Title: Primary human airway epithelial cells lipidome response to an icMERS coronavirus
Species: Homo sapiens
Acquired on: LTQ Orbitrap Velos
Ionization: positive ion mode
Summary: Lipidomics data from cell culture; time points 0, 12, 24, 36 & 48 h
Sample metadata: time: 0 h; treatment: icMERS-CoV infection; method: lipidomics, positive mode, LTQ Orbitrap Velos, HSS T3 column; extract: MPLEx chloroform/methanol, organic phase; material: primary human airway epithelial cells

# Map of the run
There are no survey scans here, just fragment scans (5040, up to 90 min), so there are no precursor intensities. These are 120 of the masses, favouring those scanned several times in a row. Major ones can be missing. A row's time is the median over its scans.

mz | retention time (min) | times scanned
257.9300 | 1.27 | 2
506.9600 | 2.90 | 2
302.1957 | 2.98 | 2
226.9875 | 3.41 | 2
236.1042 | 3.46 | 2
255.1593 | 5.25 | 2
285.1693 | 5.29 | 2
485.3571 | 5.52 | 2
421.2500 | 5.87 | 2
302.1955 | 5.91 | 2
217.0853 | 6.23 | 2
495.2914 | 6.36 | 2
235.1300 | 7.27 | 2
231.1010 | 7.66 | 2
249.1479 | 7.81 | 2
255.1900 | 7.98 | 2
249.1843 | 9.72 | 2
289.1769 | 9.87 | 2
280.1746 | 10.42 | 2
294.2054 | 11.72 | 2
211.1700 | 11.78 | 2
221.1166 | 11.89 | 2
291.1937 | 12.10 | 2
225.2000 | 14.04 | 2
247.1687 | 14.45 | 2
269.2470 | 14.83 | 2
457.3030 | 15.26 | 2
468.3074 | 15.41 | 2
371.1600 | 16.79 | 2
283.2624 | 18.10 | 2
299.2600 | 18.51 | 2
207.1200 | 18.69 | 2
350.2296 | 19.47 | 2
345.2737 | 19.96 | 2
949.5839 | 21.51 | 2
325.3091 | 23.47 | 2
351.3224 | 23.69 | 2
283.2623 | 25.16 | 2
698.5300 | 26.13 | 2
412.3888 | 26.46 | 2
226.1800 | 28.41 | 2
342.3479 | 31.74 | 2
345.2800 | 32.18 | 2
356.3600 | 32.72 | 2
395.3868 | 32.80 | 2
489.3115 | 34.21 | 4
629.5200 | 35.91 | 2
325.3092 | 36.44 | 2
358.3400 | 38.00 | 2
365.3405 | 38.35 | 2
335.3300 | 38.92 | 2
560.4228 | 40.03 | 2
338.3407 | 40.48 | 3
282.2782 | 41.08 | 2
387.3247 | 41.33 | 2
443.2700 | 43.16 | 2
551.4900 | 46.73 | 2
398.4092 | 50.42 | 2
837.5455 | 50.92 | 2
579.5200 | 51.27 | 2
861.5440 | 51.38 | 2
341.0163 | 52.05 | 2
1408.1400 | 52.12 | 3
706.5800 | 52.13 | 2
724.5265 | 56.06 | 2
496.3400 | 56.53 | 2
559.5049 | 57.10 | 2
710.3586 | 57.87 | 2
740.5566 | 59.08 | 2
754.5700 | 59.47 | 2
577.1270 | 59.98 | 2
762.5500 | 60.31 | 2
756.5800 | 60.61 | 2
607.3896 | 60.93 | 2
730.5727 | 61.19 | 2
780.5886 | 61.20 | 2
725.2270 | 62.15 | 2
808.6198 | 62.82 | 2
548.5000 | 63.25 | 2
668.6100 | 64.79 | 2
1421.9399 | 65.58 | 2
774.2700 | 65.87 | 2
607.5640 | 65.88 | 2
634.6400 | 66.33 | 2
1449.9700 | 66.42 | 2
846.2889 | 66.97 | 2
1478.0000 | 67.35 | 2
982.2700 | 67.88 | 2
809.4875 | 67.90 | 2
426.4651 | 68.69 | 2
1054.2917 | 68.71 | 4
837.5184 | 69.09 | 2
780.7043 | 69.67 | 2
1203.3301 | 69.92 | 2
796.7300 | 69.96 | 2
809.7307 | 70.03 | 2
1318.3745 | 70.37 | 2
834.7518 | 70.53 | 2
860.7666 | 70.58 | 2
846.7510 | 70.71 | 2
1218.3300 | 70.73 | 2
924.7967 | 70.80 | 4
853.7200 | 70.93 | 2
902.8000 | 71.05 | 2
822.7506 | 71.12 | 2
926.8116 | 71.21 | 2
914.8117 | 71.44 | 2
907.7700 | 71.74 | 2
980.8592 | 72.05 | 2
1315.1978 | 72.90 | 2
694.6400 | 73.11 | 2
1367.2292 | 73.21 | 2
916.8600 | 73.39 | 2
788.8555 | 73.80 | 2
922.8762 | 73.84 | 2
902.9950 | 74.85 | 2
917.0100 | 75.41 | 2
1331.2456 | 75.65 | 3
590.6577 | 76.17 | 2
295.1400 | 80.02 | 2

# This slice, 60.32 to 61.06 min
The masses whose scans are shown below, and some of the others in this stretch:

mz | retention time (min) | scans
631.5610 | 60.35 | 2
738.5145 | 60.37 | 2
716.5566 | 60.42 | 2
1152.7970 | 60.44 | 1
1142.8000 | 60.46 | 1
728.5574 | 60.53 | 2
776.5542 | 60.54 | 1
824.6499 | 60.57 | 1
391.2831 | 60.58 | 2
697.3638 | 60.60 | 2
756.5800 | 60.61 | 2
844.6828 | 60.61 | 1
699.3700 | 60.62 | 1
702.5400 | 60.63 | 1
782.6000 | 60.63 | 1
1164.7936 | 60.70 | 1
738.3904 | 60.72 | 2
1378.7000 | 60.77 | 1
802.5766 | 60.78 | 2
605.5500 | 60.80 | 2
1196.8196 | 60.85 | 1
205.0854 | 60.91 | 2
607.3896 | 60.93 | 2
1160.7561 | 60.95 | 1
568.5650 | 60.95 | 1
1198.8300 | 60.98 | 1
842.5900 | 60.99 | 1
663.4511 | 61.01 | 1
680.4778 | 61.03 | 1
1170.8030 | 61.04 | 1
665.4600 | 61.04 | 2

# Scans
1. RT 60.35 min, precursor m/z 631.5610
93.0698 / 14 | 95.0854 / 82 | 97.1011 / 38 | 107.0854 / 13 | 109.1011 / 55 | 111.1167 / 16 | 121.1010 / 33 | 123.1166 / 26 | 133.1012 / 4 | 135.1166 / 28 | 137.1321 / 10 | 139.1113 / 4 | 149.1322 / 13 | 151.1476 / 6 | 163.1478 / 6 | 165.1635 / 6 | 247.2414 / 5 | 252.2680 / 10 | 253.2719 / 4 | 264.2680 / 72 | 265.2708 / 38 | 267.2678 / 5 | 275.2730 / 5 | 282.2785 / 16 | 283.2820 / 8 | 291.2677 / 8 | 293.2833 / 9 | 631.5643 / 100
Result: Best ion formula, uncertain: C41H75O4+. This scan alone may not settle the call. (p = 0.63)

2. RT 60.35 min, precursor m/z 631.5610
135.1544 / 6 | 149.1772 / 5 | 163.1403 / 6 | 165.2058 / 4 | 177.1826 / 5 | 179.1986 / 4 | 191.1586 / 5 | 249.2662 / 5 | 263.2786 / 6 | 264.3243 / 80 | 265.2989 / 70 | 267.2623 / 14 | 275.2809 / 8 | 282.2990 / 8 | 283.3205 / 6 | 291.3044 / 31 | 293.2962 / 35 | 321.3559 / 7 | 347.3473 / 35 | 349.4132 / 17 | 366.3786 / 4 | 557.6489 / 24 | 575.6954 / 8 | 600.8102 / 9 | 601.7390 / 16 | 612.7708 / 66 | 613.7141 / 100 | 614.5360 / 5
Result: Best ion formula, uncertain: C41H75O4+. This scan alone may not settle the call. Much of the strong signal is not assigned to this ion.

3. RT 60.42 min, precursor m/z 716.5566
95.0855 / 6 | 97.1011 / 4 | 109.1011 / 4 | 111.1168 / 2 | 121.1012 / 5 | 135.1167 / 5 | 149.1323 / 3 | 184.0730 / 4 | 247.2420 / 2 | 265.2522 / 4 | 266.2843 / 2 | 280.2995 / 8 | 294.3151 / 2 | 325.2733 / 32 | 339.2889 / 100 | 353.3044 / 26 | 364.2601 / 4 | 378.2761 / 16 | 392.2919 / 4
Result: Ion C40H79NO7P+, likely [M+H]+ of C40H78NO7P; structure open. (p = 0.99) Class: Glycerophospholipids.

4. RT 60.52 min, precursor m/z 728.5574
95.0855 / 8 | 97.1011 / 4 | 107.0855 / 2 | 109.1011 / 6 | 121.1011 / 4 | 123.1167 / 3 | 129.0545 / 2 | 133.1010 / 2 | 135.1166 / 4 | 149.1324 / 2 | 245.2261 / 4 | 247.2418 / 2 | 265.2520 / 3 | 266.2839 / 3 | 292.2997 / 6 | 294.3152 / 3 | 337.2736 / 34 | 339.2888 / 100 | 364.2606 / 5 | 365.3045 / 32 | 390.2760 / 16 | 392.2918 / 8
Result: Ion C41H79NO7P+, likely [M+H]+ of C41H78NO7P; structure open. (p = 1.00)

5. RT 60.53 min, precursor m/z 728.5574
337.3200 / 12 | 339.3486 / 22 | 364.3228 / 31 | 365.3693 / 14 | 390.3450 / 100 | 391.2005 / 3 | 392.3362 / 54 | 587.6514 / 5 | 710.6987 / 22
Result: The ion is C41H79NO7P+. This scan alone may not settle the call. Much of the strong signal is not assigned to this ion.

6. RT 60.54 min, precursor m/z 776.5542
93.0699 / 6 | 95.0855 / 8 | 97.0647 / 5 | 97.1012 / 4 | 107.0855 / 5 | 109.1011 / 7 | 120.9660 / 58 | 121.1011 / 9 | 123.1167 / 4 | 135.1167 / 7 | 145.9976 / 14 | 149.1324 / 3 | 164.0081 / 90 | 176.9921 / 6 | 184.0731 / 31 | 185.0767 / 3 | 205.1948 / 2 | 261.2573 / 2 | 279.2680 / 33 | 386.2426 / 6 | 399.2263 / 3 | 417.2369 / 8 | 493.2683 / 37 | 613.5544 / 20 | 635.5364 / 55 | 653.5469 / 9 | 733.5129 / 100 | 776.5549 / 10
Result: Precursor loses C2H8NO4P to 635.5364. Peaks explained: 733.5129 C41H75NaO7P+, 493.2683 C25H43NaO6P+, 279.2680 C19H35O+, 164.0081 C2H8NNaO4P+, 145.9976 C2H6NNaO3P+, 121.1011 C9H13+. Best ion formula, uncertain: C43H80NNaO7P+. (p = 0.54)

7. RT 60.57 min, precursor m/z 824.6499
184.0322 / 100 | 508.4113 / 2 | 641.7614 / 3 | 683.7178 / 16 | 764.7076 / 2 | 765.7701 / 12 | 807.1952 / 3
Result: Best ion formula, uncertain: C48H91NO7P+.

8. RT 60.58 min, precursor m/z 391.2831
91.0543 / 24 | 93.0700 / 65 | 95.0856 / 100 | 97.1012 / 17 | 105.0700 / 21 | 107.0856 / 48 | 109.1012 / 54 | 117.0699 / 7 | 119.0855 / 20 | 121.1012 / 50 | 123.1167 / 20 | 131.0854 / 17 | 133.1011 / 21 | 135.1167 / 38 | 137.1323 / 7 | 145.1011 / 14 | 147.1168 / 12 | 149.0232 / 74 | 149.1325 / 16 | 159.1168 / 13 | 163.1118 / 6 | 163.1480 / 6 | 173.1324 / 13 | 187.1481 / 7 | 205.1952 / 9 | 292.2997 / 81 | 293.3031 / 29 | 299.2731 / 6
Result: Ion C24H39O4+, likely [M+H]+ of C24H38O4; structure open. (p = 0.75)

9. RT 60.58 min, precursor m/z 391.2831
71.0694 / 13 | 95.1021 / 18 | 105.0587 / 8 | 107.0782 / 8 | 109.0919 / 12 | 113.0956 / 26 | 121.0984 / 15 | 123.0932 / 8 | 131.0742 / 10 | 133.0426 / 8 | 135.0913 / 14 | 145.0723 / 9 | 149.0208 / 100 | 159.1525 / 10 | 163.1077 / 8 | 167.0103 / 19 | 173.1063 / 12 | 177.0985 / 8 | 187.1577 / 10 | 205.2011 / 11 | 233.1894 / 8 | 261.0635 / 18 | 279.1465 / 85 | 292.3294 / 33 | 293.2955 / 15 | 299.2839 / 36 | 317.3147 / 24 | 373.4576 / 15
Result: Assigned ions: 233.1894 C16H25O+, 113.0956 C7H13O+. Best ion formula, uncertain: C24H39O4+. Much of the strong signal is not assigned to this ion.

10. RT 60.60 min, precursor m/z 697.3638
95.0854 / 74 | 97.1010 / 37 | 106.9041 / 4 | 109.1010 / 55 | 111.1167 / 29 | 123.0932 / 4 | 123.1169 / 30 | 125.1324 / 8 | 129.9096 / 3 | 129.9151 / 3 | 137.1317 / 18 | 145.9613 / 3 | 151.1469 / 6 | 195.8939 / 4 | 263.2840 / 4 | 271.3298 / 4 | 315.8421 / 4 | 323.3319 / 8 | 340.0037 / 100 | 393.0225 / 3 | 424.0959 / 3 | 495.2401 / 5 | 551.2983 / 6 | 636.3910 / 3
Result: Fragments with one fitting formula: 123.1169 C9H15+, 111.1167 C8H15+, 109.1010 C8H13+, 97.1010 C7H13+, 95.0854 C7H11+. Formula: undetermined. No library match.

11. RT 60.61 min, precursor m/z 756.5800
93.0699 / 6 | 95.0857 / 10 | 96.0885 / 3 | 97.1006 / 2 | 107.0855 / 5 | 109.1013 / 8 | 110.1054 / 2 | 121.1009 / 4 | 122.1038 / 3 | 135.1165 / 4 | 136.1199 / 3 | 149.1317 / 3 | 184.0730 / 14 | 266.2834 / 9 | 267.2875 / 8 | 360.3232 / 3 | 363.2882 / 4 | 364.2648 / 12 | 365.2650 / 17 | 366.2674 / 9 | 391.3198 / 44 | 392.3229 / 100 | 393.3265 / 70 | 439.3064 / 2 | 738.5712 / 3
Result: Fragments with one fitting formula: 109.1013 C8H13+, 107.0855 C8H11+, 95.0857 C7H11+, 93.0699 C7H9+. Formula: undetermined. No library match.

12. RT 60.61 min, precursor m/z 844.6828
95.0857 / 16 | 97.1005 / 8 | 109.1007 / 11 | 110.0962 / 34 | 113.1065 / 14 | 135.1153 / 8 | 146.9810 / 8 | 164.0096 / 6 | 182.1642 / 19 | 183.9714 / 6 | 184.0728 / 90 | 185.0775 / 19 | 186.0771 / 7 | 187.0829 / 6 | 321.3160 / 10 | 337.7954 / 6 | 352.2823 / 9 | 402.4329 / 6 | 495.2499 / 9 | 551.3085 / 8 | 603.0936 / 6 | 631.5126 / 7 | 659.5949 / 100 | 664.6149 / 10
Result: Fragments with one fitting formula: 113.1065 C6H13N2+, 110.0962 C7H12N+, 109.1007 C8H13+, 97.1005 C7H13+, 95.0857 C7H11+. Formula: undetermined. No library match.

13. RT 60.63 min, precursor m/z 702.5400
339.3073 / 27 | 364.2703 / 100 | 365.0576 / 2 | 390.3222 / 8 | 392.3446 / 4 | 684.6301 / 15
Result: Best ion formula, uncertain: C39H77NO7P+.

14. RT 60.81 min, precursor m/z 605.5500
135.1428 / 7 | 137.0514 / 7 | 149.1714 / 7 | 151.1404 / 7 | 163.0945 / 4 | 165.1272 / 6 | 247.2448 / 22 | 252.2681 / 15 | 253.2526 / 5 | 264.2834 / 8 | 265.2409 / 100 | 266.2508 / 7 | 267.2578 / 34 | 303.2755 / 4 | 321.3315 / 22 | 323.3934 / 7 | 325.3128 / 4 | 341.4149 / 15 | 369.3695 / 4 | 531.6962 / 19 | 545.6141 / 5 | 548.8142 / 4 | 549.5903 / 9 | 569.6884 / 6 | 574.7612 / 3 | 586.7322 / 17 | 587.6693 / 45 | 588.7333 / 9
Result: The ion is C39H73O4+. This scan alone may not settle the call.

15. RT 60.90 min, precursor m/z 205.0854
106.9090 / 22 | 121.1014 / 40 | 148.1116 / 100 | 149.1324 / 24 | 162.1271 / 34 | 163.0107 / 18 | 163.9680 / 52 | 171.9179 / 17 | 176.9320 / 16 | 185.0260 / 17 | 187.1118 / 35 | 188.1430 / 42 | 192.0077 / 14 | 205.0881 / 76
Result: Best ion formula, uncertain: C12H13O3+. This scan alone may not settle the call.

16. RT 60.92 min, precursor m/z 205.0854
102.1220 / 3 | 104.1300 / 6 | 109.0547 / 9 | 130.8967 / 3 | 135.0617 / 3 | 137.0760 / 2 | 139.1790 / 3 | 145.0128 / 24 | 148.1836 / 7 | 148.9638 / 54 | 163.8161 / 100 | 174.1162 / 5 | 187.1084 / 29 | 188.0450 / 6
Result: Best ion formula, uncertain: C12H13O3+. This scan alone may not settle the call. Much of the strong signal is not assigned to this ion.

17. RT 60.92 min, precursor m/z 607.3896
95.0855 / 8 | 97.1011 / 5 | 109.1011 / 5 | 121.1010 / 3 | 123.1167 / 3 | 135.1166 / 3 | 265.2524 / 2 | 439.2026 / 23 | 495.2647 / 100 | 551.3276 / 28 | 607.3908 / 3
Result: Precursor loses C4H8 to 551.3276. Fragments: 551.3276 C34H48O4P+, 495.2647 C30H40O4P+, 439.2026 C26H32O4P+, 95.0855 C7H11+. Ion C38H56O4P+, likely [M+H]+ of C38H55O4P; structure open. (p = 0.81).
Ranked candidates for C38H55O4P [M+H]+: CC(C)(C)c1ccc(OP(=O)(Oc2ccc(C(C)(C)C)cc2C(C)(C)C)Oc2ccc(C(C)(C)C)cc2C(C)(C)C)cc1 (in silico): 0.15; (2-tert-butylphenyl) bis(2,4-ditert-butylphenyl) phosphate, CC(C)(C)c1ccc(OP(=O)(Oc2ccccc2C(C)(C)C)Oc2ccc(C(C)(C)C)cc2C(C)(C)C)c(C(C)(C)C)c1: 0.06; other: 0.79

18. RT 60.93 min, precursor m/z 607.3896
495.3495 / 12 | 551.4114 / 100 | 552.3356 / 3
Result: Best ion formula, uncertain: C38H56O4P+. This scan alone may not settle the call.

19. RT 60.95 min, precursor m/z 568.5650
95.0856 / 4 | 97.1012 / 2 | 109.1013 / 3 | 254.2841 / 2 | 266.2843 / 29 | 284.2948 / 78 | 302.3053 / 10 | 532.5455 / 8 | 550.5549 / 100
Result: Peaks explained: 550.5549 C36H72NO2+, 284.2948 C18H38NO+. Lipid Cer 36:0;O2 (C36H73NO3, [M+H]+), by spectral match. Belongs to ceramide.

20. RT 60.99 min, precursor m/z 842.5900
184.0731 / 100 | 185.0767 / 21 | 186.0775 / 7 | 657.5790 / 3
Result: Ion C46H85NO10P+, likely [M+H]+ of C46H84NO10P; structure open. (p = 0.84) Class: Glycerophospholipids.

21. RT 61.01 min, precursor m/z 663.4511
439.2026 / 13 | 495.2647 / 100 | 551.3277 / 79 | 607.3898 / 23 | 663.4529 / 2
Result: Precursor loses C4H8 to 607.3898. [M+H]+ of C42H63O4P, probably Tris(2,4-di-tert-butylphenyl)phosphate, CC(C)(C)c1ccc(OP(=O)(Oc2ccc(C(C)(C)C)cc2C(C)(C)C)Oc2ccc(C(C)(C)C)cc2C(C)(C)C)c(C(C)(C)C)c1. (p = 0.80). Class: Organic phosphoric acids and derivatives.
Ranked candidates for C42H63O4P [M+H]+: Tris(2,4-di-tert-butylphenyl)phosphate, CC(C)(C)c1ccc(OP(=O)(Oc2ccc(C(C)(C)C)cc2C(C)(C)C)Oc2ccc(C(C)(C)C)cc2C(C)(C)C)c(C(C)(C)C)c1: 0.80; tris(3,5-ditert-butylphenyl) phosphate, CC(C)(C)c1cc(OP(=O)(Oc2cc(C(C)(C)C)cc(C(C)(C)C)c2)Oc2cc(C(C)(C)C)cc(C(C)(C)C)c2)cc(C(C)(C)C)c1: 0.04; other: 0.16

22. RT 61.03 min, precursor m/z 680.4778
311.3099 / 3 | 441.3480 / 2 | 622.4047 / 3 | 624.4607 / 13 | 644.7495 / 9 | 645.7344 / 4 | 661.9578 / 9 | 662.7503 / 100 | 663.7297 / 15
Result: Best ion formula, uncertain: C42H67NO4P+. Another ion of the same compound would help confirm this. Much of the strong signal is not assigned to this ion.

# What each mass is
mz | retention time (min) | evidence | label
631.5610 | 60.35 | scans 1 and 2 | tentatively C41H75O4+
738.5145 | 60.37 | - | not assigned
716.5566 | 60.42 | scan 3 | probably C40H78NO7P [M+H]+
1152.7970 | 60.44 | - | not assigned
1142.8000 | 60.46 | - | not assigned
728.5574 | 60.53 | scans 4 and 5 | probably C41H78NO7P [M+H]+
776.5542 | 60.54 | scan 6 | tentatively C43H80NNaO7P+
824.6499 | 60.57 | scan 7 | tentatively C48H91NO7P+
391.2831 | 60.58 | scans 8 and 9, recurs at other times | probably C24H38O4 [M+H]+ (perhaps background, or a peak's tail)
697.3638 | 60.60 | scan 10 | not assigned
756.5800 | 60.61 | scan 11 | not assigned
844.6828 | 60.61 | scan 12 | not assigned
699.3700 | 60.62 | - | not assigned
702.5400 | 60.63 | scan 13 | tentatively C39H77NO7P+
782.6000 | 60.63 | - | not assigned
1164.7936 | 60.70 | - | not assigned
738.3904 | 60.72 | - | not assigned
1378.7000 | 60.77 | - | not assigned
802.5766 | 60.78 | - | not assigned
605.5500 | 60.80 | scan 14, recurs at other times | probably C39H73O4+ (perhaps background, or a peak's tail)
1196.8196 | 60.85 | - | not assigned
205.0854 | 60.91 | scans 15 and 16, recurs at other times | tentatively C12H13O3+ (perhaps background, or a peak's tail)
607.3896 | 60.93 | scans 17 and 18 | probably C38H55O4P [M+H]+
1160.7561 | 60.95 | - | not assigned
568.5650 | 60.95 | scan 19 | putatively Cer 36:0;O2, C36H73NO3 [M+H]+
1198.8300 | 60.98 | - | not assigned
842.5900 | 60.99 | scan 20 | probably C46H84NO10P [M+H]+
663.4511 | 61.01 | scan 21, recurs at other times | likely Tris(2,4-di-tert-butylphenyl)phosphate, C42H63O4P [M+H]+, usually a lab contaminant (perhaps background, or a peak's tail)
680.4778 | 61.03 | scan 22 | tentatively C42H67NO4P+ (the spectrum may be mixed)
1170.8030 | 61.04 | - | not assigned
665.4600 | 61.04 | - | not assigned